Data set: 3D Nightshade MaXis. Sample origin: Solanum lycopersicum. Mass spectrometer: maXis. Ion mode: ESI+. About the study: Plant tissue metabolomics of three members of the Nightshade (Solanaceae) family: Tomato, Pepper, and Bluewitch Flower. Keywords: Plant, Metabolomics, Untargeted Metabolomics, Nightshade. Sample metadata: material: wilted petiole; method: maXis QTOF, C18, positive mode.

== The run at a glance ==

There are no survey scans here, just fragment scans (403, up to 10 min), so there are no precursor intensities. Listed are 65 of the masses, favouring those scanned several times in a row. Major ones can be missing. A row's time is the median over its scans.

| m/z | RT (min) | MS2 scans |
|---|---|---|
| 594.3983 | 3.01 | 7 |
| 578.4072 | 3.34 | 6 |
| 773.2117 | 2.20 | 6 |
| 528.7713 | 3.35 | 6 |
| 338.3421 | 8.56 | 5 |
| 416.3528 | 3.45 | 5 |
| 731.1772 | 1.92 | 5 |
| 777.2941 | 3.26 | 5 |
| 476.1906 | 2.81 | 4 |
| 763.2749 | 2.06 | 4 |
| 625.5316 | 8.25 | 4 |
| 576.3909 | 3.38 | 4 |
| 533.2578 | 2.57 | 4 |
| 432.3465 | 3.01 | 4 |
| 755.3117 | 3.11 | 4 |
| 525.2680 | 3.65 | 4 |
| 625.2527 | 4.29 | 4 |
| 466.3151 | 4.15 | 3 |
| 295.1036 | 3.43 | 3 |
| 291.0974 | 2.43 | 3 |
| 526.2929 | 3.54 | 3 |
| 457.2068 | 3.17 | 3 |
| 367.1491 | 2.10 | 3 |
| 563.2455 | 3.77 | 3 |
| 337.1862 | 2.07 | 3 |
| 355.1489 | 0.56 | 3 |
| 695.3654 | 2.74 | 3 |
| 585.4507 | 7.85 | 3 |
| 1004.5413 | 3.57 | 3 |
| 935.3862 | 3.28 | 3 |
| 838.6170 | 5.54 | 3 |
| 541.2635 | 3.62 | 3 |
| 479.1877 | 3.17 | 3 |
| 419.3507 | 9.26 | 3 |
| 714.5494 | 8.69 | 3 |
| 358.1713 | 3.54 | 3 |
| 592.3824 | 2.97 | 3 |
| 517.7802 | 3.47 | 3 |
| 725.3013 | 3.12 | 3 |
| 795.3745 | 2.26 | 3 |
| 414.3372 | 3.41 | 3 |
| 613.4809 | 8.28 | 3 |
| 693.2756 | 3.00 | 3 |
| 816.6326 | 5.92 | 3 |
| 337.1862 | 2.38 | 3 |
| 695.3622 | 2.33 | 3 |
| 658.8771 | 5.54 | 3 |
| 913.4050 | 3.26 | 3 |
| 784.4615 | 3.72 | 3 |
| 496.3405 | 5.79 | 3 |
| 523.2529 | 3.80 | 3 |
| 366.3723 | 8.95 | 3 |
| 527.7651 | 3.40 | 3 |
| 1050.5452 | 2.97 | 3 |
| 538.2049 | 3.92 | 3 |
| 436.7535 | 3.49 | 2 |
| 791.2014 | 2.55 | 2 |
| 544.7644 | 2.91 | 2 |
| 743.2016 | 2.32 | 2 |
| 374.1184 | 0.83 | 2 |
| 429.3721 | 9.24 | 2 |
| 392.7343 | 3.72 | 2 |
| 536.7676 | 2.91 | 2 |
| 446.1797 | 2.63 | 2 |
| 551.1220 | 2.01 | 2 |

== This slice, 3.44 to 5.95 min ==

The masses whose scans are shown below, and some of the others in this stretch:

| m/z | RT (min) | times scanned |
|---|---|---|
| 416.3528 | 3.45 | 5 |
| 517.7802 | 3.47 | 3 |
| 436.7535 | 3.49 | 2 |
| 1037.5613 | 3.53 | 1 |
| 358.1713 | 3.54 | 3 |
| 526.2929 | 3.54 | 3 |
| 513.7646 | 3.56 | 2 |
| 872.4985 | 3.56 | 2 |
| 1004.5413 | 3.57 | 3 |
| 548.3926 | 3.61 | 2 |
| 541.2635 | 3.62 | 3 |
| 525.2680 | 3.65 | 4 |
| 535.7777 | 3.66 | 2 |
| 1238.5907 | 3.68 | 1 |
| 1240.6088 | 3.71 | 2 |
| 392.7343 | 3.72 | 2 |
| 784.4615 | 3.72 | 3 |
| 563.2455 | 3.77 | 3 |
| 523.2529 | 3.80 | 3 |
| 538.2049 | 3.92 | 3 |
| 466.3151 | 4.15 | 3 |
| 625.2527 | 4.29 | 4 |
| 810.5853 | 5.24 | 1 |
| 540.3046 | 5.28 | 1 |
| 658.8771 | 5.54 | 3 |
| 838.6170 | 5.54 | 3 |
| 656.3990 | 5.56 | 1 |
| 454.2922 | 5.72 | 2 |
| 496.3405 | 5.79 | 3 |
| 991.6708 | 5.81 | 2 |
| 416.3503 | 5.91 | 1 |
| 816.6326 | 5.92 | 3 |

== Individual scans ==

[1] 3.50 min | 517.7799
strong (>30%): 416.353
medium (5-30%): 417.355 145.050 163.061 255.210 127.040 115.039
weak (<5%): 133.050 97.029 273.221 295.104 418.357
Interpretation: Small ions: 127.040 C6H7O3+, 115.039 C5H7O3+.

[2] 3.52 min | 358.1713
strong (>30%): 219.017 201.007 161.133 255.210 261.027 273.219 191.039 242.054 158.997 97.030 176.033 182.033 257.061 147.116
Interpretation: Not annotated.

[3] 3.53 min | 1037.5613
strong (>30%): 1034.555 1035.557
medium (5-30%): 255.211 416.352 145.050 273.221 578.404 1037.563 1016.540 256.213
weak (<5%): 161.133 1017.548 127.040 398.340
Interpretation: Ion C49H85N2O21+, likely [M+NH4]+ of C49H81NO21; structure open.

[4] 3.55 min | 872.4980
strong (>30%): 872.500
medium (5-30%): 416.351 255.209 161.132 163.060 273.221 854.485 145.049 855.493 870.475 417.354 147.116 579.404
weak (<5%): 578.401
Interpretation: Ion C44H74NO16+, likely [M+H]+ of C44H73NO16; structure open. Confidence 0.96. Likely class: Steroids and steroid derivatives.
Ranked candidates for C44H73NO16 [M+H]+: CC1CCC2(NC1)OC1CC3C4CCC5CC(OC6OC(CO)C(OC7OC(CO)C(O)C(O)C7OC7OCC(O)C(O)C7O)C(O)C6O)CCC5(C)C4CCC3(C)C1C2C (0.07); CC1CCC2(NC1)OC1CC3C4CCC5CC(OC6OC(CO)C(O)C(OC7OCC(O)C(O)C7O)C6OC6OC(CO)C(O)C(O)C6O)CCC5(C)C4CCC3(C)C1C2C (in silico) (0.03); not listed (0.90)
Peak formulas, by exact mass: 872.500 precursor; 273.221 C19H29O+; 163.060 C6H11O5+; 161.132 C12H17+; 147.116 C11H15+; 145.049 C6H9O4+

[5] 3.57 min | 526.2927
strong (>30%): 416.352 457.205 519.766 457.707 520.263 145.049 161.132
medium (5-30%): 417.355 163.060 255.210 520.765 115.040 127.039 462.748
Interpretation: Small ions: 161.132 C12H17+, 115.040 C5H7O3+.

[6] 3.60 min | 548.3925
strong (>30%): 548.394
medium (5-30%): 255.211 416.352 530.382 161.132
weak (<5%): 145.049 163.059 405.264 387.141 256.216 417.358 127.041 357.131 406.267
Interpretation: Ion C32H54NO6+, likely [M+H]+ of C32H53NO6; structure open. Confidence 0.86. Likely class: Steroids and steroid derivatives. This scan alone may not settle the call.
Ranked candidates for C32H53NO6 [M+H]+: CC1CCC2(NC1)OC1CC3C4CCC5CC(OC6OCC(O)C(O)C6O)CCC5(C)C4CCC3(C)C1C2C (in silico) (0.15); not listed (0.85)
Peak formulas, by exact mass: 548.394 precursor; 530.382 C32H52NO5+; 416.352 C27H46NO2+; 405.264 C24H37O5+; 255.211 C19H27+; 161.132 C12H17+

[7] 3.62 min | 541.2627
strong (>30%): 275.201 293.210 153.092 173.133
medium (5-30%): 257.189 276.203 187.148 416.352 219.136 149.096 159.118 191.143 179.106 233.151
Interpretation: Ion C27H41O11+, likely [M+H]+ of C27H40O11; structure open. Confidence 0.76.
Peak formulas, by exact mass: 293.210 C18H29O3+; 275.201 C18H27O2+; 257.189 C18H25O+; 191.143 C13H19O+; 187.148 C14H19+; 173.133 C13H17+; 159.118 C12H15+; 153.092 C9H13O2+; 149.096 C10H13O+

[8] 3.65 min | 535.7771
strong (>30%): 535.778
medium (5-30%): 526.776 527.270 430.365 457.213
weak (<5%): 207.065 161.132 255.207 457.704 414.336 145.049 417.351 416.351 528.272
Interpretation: Small ions: 161.132 C12H17+.

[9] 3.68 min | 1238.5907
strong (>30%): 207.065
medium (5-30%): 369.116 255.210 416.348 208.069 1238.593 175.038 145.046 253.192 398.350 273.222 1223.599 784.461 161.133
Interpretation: Small ions: 161.133 C12H17+.

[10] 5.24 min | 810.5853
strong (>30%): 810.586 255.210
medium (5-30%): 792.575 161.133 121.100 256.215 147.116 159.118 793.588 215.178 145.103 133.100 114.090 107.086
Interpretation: Neutral losses: H2O to 792.575. Small ions: 161.133 C12H17+, 159.118 C12H15+, 147.116 C11H15+, 107.086 C8H11+.

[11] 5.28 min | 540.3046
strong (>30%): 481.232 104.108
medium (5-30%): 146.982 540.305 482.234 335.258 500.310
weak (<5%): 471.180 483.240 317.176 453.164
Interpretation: Ion C26H48NNaO7P+, likely [M+Na]+ of C26H48NO7P; structure open. Confidence 0.96.
Peak formulas, by exact mass: 540.305 precursor; 481.232 C23H39NaO7P+; 146.982 C2H5NaO4P+; 104.108 C5H14NO+

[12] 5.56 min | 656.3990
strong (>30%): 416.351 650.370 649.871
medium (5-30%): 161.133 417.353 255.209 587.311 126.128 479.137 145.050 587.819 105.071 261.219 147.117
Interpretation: Small ions: 161.133 C12H17+, 147.117 C11H15+, 126.128 C8H16N+, 105.071 C8H9+.

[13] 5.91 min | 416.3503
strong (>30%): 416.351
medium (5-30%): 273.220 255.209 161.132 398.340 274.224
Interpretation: Best ion formula, uncertain: C27H46NO2+.

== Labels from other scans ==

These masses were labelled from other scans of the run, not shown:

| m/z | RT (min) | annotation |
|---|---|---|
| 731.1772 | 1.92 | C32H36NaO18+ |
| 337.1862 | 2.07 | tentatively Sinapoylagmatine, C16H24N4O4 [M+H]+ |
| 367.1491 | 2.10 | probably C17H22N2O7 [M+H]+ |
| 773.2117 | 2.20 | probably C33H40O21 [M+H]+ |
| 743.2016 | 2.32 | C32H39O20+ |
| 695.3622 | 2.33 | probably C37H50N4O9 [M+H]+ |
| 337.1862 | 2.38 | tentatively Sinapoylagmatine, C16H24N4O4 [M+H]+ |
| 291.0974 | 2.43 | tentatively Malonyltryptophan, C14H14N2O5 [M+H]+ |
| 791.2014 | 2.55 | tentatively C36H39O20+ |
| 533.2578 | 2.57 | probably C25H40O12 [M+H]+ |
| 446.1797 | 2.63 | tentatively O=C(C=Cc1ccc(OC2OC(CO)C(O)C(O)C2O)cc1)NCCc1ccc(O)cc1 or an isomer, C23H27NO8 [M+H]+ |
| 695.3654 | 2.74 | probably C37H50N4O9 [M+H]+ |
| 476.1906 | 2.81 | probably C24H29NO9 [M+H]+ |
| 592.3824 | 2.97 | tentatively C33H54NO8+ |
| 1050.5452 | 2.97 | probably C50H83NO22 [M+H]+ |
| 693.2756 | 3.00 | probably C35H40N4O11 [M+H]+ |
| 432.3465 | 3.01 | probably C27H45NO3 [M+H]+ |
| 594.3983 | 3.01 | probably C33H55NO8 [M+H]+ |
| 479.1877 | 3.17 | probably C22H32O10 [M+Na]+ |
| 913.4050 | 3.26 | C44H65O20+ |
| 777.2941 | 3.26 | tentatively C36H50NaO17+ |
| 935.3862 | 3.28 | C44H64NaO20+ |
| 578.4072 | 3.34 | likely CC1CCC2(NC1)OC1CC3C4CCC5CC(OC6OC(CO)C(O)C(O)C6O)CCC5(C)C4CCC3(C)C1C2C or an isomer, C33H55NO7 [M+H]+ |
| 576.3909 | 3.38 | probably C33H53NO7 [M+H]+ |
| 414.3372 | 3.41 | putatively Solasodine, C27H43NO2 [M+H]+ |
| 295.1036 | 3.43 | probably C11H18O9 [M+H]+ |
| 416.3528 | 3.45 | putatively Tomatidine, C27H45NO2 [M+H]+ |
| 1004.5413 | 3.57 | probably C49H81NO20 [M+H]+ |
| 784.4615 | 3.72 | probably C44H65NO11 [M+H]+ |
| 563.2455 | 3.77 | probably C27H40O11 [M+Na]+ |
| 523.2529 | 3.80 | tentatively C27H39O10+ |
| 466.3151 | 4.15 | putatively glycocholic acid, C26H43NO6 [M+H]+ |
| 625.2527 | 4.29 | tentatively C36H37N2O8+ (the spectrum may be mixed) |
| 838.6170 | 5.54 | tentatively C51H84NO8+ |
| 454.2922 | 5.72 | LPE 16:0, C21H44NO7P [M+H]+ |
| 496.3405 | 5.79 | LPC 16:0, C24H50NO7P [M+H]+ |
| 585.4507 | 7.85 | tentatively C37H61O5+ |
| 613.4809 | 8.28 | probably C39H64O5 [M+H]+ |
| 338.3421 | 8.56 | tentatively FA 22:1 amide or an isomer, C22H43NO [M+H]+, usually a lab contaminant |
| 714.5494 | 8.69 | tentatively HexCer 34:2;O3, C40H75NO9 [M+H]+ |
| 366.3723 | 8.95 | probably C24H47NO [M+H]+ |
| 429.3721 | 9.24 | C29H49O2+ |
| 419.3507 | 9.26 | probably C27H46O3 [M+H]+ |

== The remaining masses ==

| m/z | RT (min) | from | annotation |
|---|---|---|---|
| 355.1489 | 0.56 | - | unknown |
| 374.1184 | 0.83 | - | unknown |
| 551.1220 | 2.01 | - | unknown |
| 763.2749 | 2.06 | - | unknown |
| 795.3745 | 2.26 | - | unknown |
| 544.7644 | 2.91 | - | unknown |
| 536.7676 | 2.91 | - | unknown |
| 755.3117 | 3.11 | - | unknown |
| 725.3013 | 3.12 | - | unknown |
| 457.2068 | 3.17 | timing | probably [M+H]+ of the molecule that gives 479.1877 (C22H32O10) |
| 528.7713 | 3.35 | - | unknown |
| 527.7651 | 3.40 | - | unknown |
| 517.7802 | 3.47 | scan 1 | unknown |
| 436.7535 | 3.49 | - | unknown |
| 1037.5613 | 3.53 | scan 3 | probably C49H81NO21 [M+NH4]+ |
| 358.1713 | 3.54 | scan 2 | unknown |
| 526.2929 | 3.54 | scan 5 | unknown |
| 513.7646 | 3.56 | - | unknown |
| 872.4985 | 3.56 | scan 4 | probably C44H73NO16 [M+H]+ |
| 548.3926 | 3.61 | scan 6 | probably C32H53NO6 [M+H]+ |
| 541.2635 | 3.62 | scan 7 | probably C27H40O11 [M+H]+ |
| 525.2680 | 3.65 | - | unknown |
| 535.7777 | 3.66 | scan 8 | unknown |
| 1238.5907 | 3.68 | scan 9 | unknown |
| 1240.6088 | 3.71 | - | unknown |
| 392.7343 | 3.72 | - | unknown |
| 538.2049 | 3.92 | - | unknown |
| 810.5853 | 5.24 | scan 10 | unknown |
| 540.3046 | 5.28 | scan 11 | probably C26H48NO7P [M+Na]+ |
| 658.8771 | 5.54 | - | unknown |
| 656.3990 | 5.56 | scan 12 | unknown |
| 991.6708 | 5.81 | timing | probably [2M+H]+ of the molecule that gives 496.3405 (LPC 16:0) |
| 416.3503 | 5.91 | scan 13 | tentatively C27H46NO2+ |
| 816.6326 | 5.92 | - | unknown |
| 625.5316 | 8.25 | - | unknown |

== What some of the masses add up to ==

- At 3.17 min, 2 masses probably come from one molecule, C22H32O10: 479.1877 [M+Na]+ and 457.2068 [M+H]+.
- At 5.79 min, 2 masses probably come from one molecule, LPC 16:0 (C24H50NO7P): 496.3405 [M+H]+ and 991.6708 [2M+H]+.